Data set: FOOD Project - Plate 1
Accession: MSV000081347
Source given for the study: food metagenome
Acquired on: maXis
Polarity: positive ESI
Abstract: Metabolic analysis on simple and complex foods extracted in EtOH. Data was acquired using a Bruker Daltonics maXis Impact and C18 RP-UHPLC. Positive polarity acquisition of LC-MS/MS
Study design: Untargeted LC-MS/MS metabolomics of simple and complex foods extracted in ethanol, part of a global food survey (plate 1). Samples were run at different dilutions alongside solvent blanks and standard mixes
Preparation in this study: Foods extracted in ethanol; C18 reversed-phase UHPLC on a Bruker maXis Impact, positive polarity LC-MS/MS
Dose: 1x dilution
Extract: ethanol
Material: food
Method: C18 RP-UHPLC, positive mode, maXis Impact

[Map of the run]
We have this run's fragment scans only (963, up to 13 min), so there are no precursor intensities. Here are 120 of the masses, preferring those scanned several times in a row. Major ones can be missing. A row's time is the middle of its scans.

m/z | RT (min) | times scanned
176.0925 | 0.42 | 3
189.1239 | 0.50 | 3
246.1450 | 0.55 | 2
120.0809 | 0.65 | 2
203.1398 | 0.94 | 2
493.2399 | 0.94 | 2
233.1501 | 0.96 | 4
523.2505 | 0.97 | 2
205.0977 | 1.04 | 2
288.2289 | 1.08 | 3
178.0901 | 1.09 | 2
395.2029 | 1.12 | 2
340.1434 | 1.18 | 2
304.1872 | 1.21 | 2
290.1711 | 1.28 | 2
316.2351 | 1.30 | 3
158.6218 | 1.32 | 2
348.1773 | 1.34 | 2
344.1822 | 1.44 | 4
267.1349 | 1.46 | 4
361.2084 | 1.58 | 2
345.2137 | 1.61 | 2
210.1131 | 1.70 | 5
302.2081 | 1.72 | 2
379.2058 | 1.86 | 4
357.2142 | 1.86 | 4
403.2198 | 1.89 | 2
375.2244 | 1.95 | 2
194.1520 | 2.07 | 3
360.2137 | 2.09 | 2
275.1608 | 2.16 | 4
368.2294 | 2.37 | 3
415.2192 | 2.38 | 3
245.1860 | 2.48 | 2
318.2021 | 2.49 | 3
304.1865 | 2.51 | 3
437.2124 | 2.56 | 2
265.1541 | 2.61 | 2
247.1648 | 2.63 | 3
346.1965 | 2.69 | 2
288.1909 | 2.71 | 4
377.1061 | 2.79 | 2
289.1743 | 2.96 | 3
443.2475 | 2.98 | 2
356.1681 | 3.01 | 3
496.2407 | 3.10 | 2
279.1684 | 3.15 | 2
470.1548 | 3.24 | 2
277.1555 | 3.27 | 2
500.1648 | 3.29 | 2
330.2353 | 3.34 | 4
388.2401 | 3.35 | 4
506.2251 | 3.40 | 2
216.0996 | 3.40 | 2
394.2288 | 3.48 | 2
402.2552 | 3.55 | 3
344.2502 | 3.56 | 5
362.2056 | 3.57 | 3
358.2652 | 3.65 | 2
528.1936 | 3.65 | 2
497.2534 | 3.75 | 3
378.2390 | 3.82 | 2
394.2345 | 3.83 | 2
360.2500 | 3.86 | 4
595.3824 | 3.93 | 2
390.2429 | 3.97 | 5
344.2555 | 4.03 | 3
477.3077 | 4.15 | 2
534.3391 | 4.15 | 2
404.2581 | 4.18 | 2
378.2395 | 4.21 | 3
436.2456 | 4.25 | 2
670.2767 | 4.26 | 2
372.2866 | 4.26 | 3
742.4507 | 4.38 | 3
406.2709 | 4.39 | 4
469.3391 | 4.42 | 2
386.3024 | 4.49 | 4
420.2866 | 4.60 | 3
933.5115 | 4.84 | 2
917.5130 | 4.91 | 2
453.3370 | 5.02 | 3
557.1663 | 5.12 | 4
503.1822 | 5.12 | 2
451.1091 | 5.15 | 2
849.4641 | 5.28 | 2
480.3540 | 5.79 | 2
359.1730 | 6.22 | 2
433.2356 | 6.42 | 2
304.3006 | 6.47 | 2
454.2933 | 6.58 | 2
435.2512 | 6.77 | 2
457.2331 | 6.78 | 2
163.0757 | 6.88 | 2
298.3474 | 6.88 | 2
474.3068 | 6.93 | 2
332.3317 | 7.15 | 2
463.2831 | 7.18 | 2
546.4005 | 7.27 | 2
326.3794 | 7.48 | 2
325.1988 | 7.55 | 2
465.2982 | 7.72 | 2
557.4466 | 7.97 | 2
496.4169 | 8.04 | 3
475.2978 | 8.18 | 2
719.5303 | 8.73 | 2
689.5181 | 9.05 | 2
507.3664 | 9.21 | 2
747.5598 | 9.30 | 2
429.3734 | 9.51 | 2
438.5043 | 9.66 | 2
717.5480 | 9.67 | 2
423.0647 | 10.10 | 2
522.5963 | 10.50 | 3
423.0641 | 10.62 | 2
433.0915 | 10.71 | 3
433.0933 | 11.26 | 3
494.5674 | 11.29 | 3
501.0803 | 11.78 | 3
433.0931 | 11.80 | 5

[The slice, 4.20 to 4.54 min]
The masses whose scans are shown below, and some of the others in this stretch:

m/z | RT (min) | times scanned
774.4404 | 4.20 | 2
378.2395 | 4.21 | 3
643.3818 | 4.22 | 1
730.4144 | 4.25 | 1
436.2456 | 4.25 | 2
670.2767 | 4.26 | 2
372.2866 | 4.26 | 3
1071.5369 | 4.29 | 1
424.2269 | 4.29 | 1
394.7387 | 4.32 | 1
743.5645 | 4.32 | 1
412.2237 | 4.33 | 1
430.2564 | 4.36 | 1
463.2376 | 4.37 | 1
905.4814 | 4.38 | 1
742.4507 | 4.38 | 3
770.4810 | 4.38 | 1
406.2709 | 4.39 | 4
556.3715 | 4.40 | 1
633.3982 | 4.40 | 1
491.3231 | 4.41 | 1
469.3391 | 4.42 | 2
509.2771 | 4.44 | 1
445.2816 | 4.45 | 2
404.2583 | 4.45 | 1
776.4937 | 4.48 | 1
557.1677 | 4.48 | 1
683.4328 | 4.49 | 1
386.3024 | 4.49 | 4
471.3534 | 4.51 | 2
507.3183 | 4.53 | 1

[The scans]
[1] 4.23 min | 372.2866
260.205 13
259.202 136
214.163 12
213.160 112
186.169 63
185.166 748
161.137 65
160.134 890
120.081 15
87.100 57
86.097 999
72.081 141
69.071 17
C19H38N3O4+; most likely C19H37N3O4 as [M+H]+. No structure assigned. Confidence 0.97. Likely class: Polypeptides.
Fragment ions: 259.202 = C13H27N2O3+ (loss of C6H11NO); 213.160 = C11H21N2O2+ (loss of C8H17NO2); 185.166 = C10H21N2O+ (loss of C9H17NO3); 160.134 = C8H18NO2+; 86.097 = C5H12N+; 72.081 = C4H10N+

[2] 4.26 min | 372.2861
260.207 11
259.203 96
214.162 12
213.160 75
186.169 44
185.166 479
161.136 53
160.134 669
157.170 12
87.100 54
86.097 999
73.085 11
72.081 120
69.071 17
C19H38N3O4+; most likely C19H37N3O4 as [M+H]+. No structure assigned. Confidence 0.97. Likely class: Polypeptides.
Fragment ions: 259.203 = C13H27N2O3+ (loss of C6H11NO); 213.160 = C11H21N2O2+ (loss of C8H17NO2); 185.166 = C10H21N2O+ (loss of C9H17NO3); 160.134 = C8H18NO2+; 86.097 = C5H12N+; 72.081 = C4H10N+

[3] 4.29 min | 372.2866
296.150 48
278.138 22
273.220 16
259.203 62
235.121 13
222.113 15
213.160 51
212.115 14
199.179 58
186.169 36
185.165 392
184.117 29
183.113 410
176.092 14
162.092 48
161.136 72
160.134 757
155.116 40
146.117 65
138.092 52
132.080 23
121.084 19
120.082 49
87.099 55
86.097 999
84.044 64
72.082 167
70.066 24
C19H38N3O4+; most likely C19H37N3O4 as [M+H]+. No structure assigned. Confidence 0.94. Likely class: Polypeptides.
Fragment ions: 259.203 = C13H27N2O3+ (loss of C6H11NO); 213.160 = C11H21N2O2+ (loss of C8H17NO2); 185.165 = C10H21N2O+ (loss of C9H17NO3); 183.113 = C9H15N2O2+ (loss of C10H23NO2); 162.092 = C10H12NO+; 160.134 = C8H18NO2+; 146.117 = C7H16NO2+; 138.092 = C8H12NO+; 86.097 = C5H12N+; 84.044 = C4H6NO+; 72.082 = C4H10N+

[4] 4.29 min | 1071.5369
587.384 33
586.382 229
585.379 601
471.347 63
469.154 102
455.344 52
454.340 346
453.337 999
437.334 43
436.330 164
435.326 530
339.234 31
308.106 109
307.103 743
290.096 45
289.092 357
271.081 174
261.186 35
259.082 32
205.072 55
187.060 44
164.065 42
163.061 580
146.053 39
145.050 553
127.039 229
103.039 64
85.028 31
Ion formula probably C53H83O22+. Confidence 0.87.
Fragment ions: 471.347 = C30H47O4+; 469.154 = C18H29O14+; 453.337 = C30H45O3+; 435.326 = C30H43O2+; 307.103 = C12H19O9+; 289.092 = C12H17O8+; 271.081 = C12H15O7+; 205.072 = C8H13O6+; 187.060 = C8H11O5+; 163.061 = C6H11O5+; 145.050 = C6H9O4+; 127.039 = C6H7O3+; 103.039 = C4H7O3+

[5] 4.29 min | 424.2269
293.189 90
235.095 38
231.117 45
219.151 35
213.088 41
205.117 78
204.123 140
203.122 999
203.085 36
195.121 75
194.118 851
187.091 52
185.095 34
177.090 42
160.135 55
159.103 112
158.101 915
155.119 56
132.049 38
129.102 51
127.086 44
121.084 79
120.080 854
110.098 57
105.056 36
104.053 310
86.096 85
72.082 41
Ion formula probably C21H34N3O4S+. Confidence 0.59.
Fragment ions: 293.189 = C13H29N2O3S+ (loss of C8H5NO); 213.088 = C9H13N2O4+; 203.122 = C9H19N2OS+; 194.118 = C11H16NO2+; 187.091 = C8H15N2OS+; 158.101 = C8H16NS+; 155.119 = C8H15N2O+; 110.098 = C7H12N+; 104.053 = C4H10NS+; 86.096 = C5H12N+; 72.082 = C4H10N+

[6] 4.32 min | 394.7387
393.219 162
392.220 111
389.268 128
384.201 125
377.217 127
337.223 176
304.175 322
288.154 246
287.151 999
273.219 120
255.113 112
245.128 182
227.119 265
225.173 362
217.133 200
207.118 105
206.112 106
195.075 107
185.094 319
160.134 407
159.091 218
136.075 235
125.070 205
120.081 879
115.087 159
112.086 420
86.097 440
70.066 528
By mass alone: 160.134 C8H18NO2+, 115.087 C5H11N2O+, 86.097 C5H12N+. Often a marker: 86.097 (leucine or isoleucine immonium); isomers are possible. Formula: undetermined. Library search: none.

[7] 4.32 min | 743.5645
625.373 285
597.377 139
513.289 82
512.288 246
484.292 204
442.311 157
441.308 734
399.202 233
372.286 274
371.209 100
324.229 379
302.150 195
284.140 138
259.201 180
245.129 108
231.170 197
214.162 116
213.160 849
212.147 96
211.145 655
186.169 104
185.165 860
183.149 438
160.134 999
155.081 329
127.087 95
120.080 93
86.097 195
Appears at about the same time as scan 1, and the two masses fit one molecule, C19H37N3O4, as [M+H]+ there and [2M+H]+ here. That would make the ion C38H75N6O8+.
Fragment ions: 484.292 = C25H42NO8+; 441.308 = C22H41N4O5+; 372.286 = C19H38N3O4+; 324.229 = C17H30N3O3+; 302.150 = C16H20N3O3+; 284.140 = C16H18N3O2+; 245.129 = C14H17N2O2+; 231.170 = C11H23N2O3+; 213.160 = C11H21N2O2+; 211.145 = C11H19N2O2+; 185.165 = C10H21N2O+; 183.149 = C10H19N2O+; 160.134 = C8H18NO2+; 155.081 = C7H11N2O2+; 127.087 = C6H11N2O+; 86.097 = C5H12N+

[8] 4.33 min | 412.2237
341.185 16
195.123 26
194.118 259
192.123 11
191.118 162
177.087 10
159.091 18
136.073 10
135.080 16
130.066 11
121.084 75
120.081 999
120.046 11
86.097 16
C23H30N3O4+; most likely C23H29N3O4 as [M+H]+. No structure assigned. Confidence 0.94.
Fragment ions: 194.118 = C11H16NO2+; 191.118 = C11H15N2O+
Chance of each structure for C23H29N3O4 [M+H]+: CCOC(=O)C(Cc1ccccc1)NC(=O)C(Cc1ccccc1)NC(=O)C(C)N (in silico): 16%; other: 84%

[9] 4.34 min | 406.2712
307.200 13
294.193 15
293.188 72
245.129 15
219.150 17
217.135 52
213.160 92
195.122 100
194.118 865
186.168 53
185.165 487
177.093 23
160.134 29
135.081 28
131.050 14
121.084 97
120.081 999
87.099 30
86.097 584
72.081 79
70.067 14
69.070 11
C22H36N3O4+; most likely C22H35N3O4 as [M+H]+. No structure assigned. Confidence 0.99.
Fragment ions: 293.188 = C16H25N2O3+ (loss of C6H11NO); 217.135 = C13H17N2O+ (loss of C9H19NO3); 213.160 = C11H21N2O2+ (loss of C11H15NO2); 194.118 = C11H16NO2+; 185.165 = C10H21N2O+; 86.097 = C5H12N+; 72.081 = C4H10N+
Chance of each structure for C22H35N3O4 [M+H]+: CCOC(=O)C(Cc1ccccc1)NC(=O)C(NC(=O)C(N)CC(C)C)C(C)C (in silico): 16%; CCOC(=O)C(Cc1ccccc1)NC(=O)C(NC(=O)C(N)C(C)CC)C(C)C (in silico): 5%; other: 79%

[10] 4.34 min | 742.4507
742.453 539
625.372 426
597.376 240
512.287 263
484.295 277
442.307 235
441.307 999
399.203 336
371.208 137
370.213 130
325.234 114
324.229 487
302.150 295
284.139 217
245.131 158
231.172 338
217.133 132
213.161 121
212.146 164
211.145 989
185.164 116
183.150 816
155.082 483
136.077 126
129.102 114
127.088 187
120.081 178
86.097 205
Tentatively CCC(C)C(NC(=O)C(NC(=O)C1CCCN1C(=O)C(Cc1ccccc1)NC(=O)C1CCCN1C(=O)CN)C(C)CC)C(=O)NC(C(=O)O)C(C)C or a related isomer (C38H59N7O8, [M+H]+). Confidence 0.52.
Fragment ions: 742.453 = precursor; 597.376 = C32H49N6O5+ (loss of C6H11NO3); 512.287 = C27H38N5O5+; 484.295 = C28H40N2O5+•; 442.307 = C26H40N3O3+; 441.307 = C22H41N4O5+; 370.213 = C21H28N3O3+; 324.229 = C17H30N3O3+; 302.150 = C16H20N3O3+; 284.139 = C16H18N3O2+; 231.172 = C11H23N2O3+; 217.133 = C11H15N5+•; 213.161 = C11H21N2O2+; 211.145 = C11H19N2O2+; 183.150 = C10H19N2O+; 155.082 = C7H11N2O2+; 136.077 = C8H10NO+; 127.088 = C6H11N2O+; 86.097 = C5H12N+
Chance of each structure for C38H59N7O8 [M+H]+: CCC(C)C(NC(=O)C(NC(=O)C1CCCN1C(=O)C(Cc1ccccc1)NC(=O)C1CCCN1C(=O)CN)C(C)CC)C(=O)NC(C(=O)O)C(C)C: 42%; CCC(C)C(NC(=O)C1CCCN1C(=O)C(Cc1ccccc1)NC(=O)C1CCCN1C(=O)CN)C(=O)NC(CC(C)C)C(=O)NC(C(=O)O)C(C)C: 12%; other: 46%

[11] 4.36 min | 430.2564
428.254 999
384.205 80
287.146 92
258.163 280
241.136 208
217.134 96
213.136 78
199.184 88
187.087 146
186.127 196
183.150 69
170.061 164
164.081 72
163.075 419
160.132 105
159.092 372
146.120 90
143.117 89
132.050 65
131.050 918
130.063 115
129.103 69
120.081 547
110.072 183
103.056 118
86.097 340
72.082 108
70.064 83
By mass alone: 159.092 C10H11N2+, 86.097 C5H12N+. Often a marker: 159.092 (tryptophan immonium), 86.097 (leucine or isoleucine immonium); isomers are possible. Formula: undetermined. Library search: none.

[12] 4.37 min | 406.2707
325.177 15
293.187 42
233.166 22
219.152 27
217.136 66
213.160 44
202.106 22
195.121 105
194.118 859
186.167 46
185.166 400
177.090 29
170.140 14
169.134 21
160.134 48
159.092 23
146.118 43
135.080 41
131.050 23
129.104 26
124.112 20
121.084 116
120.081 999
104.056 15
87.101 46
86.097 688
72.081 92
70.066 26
C22H36N3O4+; most likely C22H35N3O4 as [M+H]+. No structure assigned. Confidence 0.99.
Fragment ions: 293.187 = C16H25N2O3+ (loss of C6H11NO); 213.160 = C11H21N2O2+ (loss of C11H15NO2); 194.118 = C11H16NO2+; 185.166 = C10H21N2O+; 160.134 = C8H18NO2+; 146.118 = C7H16NO2+; 135.080 = C9H11O+; 86.097 = C5H12N+; 72.081 = C4H10N+
Chance of each structure for C22H35N3O4 [M+H]+: CCOC(=O)C(Cc1ccccc1)NC(=O)C(NC(=O)C(N)CC(C)C)C(C)C (in silico): 16%; CCOC(=O)C(Cc1ccccc1)NC(=O)C(NC(=O)C(N)C(C)CC)C(C)C (in silico): 5%; other: 79%

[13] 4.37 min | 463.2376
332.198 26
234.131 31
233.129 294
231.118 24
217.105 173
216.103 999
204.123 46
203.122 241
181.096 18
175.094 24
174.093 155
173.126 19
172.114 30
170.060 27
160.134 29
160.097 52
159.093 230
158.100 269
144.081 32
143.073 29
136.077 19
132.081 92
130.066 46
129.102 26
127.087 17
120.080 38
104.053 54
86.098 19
By mass alone: 159.093 C10H11N2+, 132.081 C9H10N+. Often a marker: 159.093 (tryptophan immonium); isomers are possible. Formula candidates: C23H35N4O4S+ 0.14. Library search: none.

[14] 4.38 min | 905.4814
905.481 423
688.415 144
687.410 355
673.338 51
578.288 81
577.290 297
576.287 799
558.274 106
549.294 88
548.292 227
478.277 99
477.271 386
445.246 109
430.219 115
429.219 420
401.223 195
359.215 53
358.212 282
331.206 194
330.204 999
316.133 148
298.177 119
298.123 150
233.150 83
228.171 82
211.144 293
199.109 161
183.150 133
Tentatively CC(NC(=O)C(N)C(C)C)C(=O)N1CCCC1C(=O)NC(Cc1ccccc1)C(=O)N1CCCC1C(=O)NC(CCC(=O)O)C(=O)NC(C(=O)NC(Cc1ccccc1)C(=O)O)C(C)C or a related isomer (C46H64N8O11, [M+H]+). This scan alone may not settle the call. Confidence 0.59.
Fragment ions: 905.481 = precursor; 558.274 = C31H36N5O5+; 358.212 = C20H28N3O3+; 316.133 = C21H18NO2+; 298.123 = C21H16NO+; 233.150 = C10H21N2O4+; 228.171 = C11H22N3O2+; 211.144 = C11H19N2O2+; 199.109 = C9H15N2O3+; 183.150 = C10H19N2O+

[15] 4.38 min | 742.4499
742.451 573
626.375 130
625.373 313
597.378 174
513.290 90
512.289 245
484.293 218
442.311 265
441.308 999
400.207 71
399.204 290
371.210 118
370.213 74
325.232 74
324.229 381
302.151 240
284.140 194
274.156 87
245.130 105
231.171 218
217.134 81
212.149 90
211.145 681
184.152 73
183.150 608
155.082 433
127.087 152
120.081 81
Tentatively CCC(C)C(NC(=O)C(NC(=O)C1CCCN1C(=O)C(Cc1ccccc1)NC(=O)C1CCCN1C(=O)CN)C(C)CC)C(=O)NC(C(=O)O)C(C)C or a related isomer (C38H59N7O8, [M+H]+). Confidence 0.52. Likely class: Polypeptides.
Fragment ions: 742.451 = precursor; 512.289 = C27H38N5O5+; 441.308 = C22H41N4O5+; 370.213 = C21H28N3O3+; 324.229 = C17H30N3O3+; 302.151 = C16H20N3O3+; 284.140 = C16H18N3O2+; 274.156 = C15H20N3O2+; 245.130 = C14H17N2O2+; 231.171 = C11H23N2O3+; 217.134 = C13H17N2O+; 211.145 = C11H19N2O2+; 183.150 = C10H19N2O+; 155.082 = C7H11N2O2+; 127.087 = C6H11N2O+
Chance of each structure for C38H59N7O8 [M+H]+: CCC(C)C(NC(=O)C(NC(=O)C1CCCN1C(=O)C(Cc1ccccc1)NC(=O)C1CCCN1C(=O)CN)C(C)CC)C(=O)NC(C(=O)O)C(C)C: 42%; CCC(C)C(NC(=O)C1CCCN1C(=O)C(Cc1ccccc1)NC(=O)C1CCCN1C(=O)CN)C(=O)NC(CC(C)C)C(=O)NC(C(=O)O)C(C)C: 12%; other: 46%

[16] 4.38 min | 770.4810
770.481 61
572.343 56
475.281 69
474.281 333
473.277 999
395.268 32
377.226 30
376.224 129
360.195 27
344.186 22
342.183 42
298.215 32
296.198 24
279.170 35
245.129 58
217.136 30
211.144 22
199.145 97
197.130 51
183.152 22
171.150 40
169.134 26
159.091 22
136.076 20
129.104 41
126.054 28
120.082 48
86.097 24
C40H64N7O8+; most likely C40H63N7O8 as [M+H]+. No structure assigned. Confidence 0.95. Likely class: Polypeptides.
Fragment ions: 770.481 = precursor; 473.277 = C25H37N4O5+; 342.183 = C19H24N3O3+; 245.129 = C14H17N2O2+; 199.145 = C10H19N2O2+; 197.130 = C10H17N2O2+
Chance of each structure for C40H63N7O8 [M+H]+: CC(C)CC(NC(=O)C(Cc1ccccc1)NC(=O)C1CCCN1C(=O)C1CCCN1C(=O)C(NC(=O)C(NC(=O)C(N)C(C)C)C(C)C)C(C)C)C(=O)O (in silico): 15%; other: 85%

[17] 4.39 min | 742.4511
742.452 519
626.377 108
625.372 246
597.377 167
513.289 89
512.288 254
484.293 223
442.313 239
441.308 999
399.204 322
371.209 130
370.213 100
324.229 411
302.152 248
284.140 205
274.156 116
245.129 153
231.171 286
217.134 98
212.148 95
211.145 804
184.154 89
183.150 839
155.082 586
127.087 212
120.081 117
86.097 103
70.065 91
Tentatively CCC(C)C(NC(=O)C(NC(=O)C1CCCN1C(=O)C(Cc1ccccc1)NC(=O)C1CCCN1C(=O)CN)C(C)CC)C(=O)NC(C(=O)O)C(C)C or a related isomer (C38H59N7O8, [M+H]+). Confidence 0.52.
Fragment ions: 742.452 = precursor; 597.377 = C32H49N6O5+ (loss of C6H11NO3); 512.288 = C27H38N5O5+; 441.308 = C22H41N4O5+; 370.213 = C21H28N3O3+; 324.229 = C17H30N3O3+; 284.140 = C16H18N3O2+; 274.156 = C15H20N3O2+; 245.129 = C14H17N2O2+; 231.171 = C11H23N2O3+; 217.134 = C13H17N2O+; 211.145 = C11H19N2O2+; 183.150 = C10H19N2O+; 155.082 = C7H11N2O2+; 127.087 = C6H11N2O+; 86.097 = C5H12N+; 70.065 = C4H8N+
Chance of each structure for C38H59N7O8 [M+H]+: CCC(C)C(NC(=O)C(NC(=O)C1CCCN1C(=O)C(Cc1ccccc1)NC(=O)C1CCCN1C(=O)CN)C(C)CC)C(=O)NC(C(=O)O)C(C)C: 42%; CCC(C)C(NC(=O)C1CCCN1C(=O)C(Cc1ccccc1)NC(=O)C1CCCN1C(=O)CN)C(=O)NC(CC(C)C)C(=O)NC(C(=O)O)C(C)C: 12%; other: 46%

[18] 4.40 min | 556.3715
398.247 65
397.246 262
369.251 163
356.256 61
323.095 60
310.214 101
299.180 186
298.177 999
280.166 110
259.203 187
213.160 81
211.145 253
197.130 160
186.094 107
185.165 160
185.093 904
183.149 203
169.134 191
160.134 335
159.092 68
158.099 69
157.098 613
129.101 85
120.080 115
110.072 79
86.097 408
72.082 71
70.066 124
Ion formula probably C27H50N5O7+. Confidence 0.59.
Fragment ions: 397.246 = C19H33N4O5+ (loss of C8H17NO2); 369.251 = C18H33N4O4+ (loss of C9H17NO3); 356.256 = C18H34N3O4+; 310.214 = C16H28N3O3+; 298.177 = C14H24N3O4+; 280.166 = C14H22N3O3+; 259.203 = C13H27N2O3+; 213.160 = C11H21N2O2+; 211.145 = C11H19N2O2+; 185.165 = C10H21N2O+; 185.093 = C8H13N2O3+; 183.149 = C10H19N2O+; 169.134 = C9H17N2O+; 160.134 = C8H18NO2+; 159.092 = C10H11N2+; 157.098 = C7H13N2O2+; 110.072 = C5H8N3+; 86.097 = C5H12N+; 70.066 = C4H8N+

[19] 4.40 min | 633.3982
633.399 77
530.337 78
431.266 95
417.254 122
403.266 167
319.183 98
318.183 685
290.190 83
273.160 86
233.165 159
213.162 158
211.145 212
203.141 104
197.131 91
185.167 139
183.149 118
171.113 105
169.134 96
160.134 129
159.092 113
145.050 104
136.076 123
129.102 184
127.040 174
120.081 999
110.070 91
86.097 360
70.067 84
C32H53N6O7+; most likely C32H52N6O7 as [M+H]+. No structure assigned. Confidence 0.91.
Fragment ions: 633.399 = precursor; 431.266 = C23H35N4O4+; 417.254 = C24H35NO5+•; 403.266 = C17H35N6O5+; 318.183 = C17H24N3O3+; 290.190 = C21H24N+; 273.160 = C16H21N2O2+; 233.165 = C14H21N2O+; 211.145 = C11H19N2O2+; 171.113 = C8H15N2O2+; 169.134 = C9H17N2O+; 160.134 = C8H18NO2+; 159.092 = C10H11N2+; 145.050 = C6H9O4+; 136.076 = C8H10NO+; 127.040 = C6H7O3+; 86.097 = C5H12N+

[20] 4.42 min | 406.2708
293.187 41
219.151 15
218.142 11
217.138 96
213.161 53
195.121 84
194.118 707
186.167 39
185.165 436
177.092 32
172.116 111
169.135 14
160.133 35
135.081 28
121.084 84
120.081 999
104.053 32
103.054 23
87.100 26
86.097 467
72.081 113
C22H36N3O4+; most likely C22H35N3O4 as [M+H]+. No structure assigned. Confidence 0.99.
Fragment ions: 293.187 = C16H25N2O3+ (loss of C6H11NO); 213.161 = C11H21N2O2+ (loss of C11H15NO2); 194.118 = C11H16NO2+; 185.165 = C10H21N2O+; 86.097 = C5H12N+; 72.081 = C4H10N+
Chance of each structure for C22H35N3O4 [M+H]+: CCOC(=O)C(Cc1ccccc1)NC(=O)C(NC(=O)C(N)CC(C)C)C(C)C (in silico): 16%; CCOC(=O)C(Cc1ccccc1)NC(=O)C(NC(=O)C(N)C(C)CC)C(C)C (in silico): 5%; other: 79%

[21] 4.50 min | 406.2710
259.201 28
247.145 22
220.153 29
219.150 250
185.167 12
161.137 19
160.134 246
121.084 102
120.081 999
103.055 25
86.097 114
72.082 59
C22H36N3O4+; most likely C22H35N3O4 as [M+H]+. No structure assigned. This scan alone may not settle the call. Confidence 0.79.
Fragment ions: 219.150 = C13H19N2O+ (loss of C9H17NO3); 160.134 = C8H18NO2+; 86.097 = C5H12N+; 72.082 = C4H10N+
Chance of each structure for C22H35N3O4 [M+H]+: CCOC(=O)C(Cc1ccccc1)NC(=O)C(NC(=O)C(N)CC(C)C)C(C)C (in silico): 12%; CCOC(=O)C(Cc1ccccc1)NC(=O)C(NC(=O)C(N)C(C)CC)C(C)C (in silico): 3%; other: 85%

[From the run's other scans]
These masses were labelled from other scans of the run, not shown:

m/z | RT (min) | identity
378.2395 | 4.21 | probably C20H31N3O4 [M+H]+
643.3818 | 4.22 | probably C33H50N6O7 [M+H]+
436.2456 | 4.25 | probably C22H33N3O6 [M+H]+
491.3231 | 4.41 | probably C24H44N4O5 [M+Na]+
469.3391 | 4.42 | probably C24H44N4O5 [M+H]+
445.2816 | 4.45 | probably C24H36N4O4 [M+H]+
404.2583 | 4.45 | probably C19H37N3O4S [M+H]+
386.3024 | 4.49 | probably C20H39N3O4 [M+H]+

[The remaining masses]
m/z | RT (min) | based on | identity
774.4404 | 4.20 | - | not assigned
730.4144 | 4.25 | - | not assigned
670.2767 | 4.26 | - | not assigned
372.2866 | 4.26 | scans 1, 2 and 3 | probably C19H37N3O4 [M+H]+
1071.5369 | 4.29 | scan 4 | tentatively C53H83O22+
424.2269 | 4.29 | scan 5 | tentatively C21H34N3O4S+
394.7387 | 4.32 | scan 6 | not assigned
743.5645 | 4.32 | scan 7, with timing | probably [2M+H]+ of the molecule that gives 372.2866 (C19H37N3O4)
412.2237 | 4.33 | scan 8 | probably C23H29N3O4 [M+H]+
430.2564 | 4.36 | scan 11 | not assigned
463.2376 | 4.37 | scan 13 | not assigned
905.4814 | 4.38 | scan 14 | tentatively CC(NC(=O)C(N)C(C)C)C(=O)N1CCCC1C(=O)NC(Cc1ccccc1)C(=O)N1CCCC1C(=O)NC(CCC(=O)O)C(=O)NC(C(=O)NC(Cc1ccccc1)C(=O)O)C(C)C or an isomer, C46H64N8O11 [M+H]+
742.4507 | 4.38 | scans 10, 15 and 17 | tentatively CCC(C)C(NC(=O)C(NC(=O)C1CCCN1C(=O)C(Cc1ccccc1)NC(=O)C1CCCN1C(=O)CN)C(C)CC)C(=O)NC(C(=O)O)C(C)C or an isomer, C38H59N7O8 [M+H]+
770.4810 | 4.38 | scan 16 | probably C40H63N7O8 [M+H]+
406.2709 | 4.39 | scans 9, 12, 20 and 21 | probably C22H35N3O4 [M+H]+
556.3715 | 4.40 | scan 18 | tentatively C27H50N5O7+
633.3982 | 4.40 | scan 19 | probably C32H52N6O7 [M+H]+
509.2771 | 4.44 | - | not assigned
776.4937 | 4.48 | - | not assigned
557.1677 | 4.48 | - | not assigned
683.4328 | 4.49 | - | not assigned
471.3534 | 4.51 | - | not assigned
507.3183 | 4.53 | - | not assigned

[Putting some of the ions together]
- At 4.26 min, 2 masses probably come from one molecule, C19H37N3O4: 372.2866 [M+H]+ and 743.5645 [2M+H]+.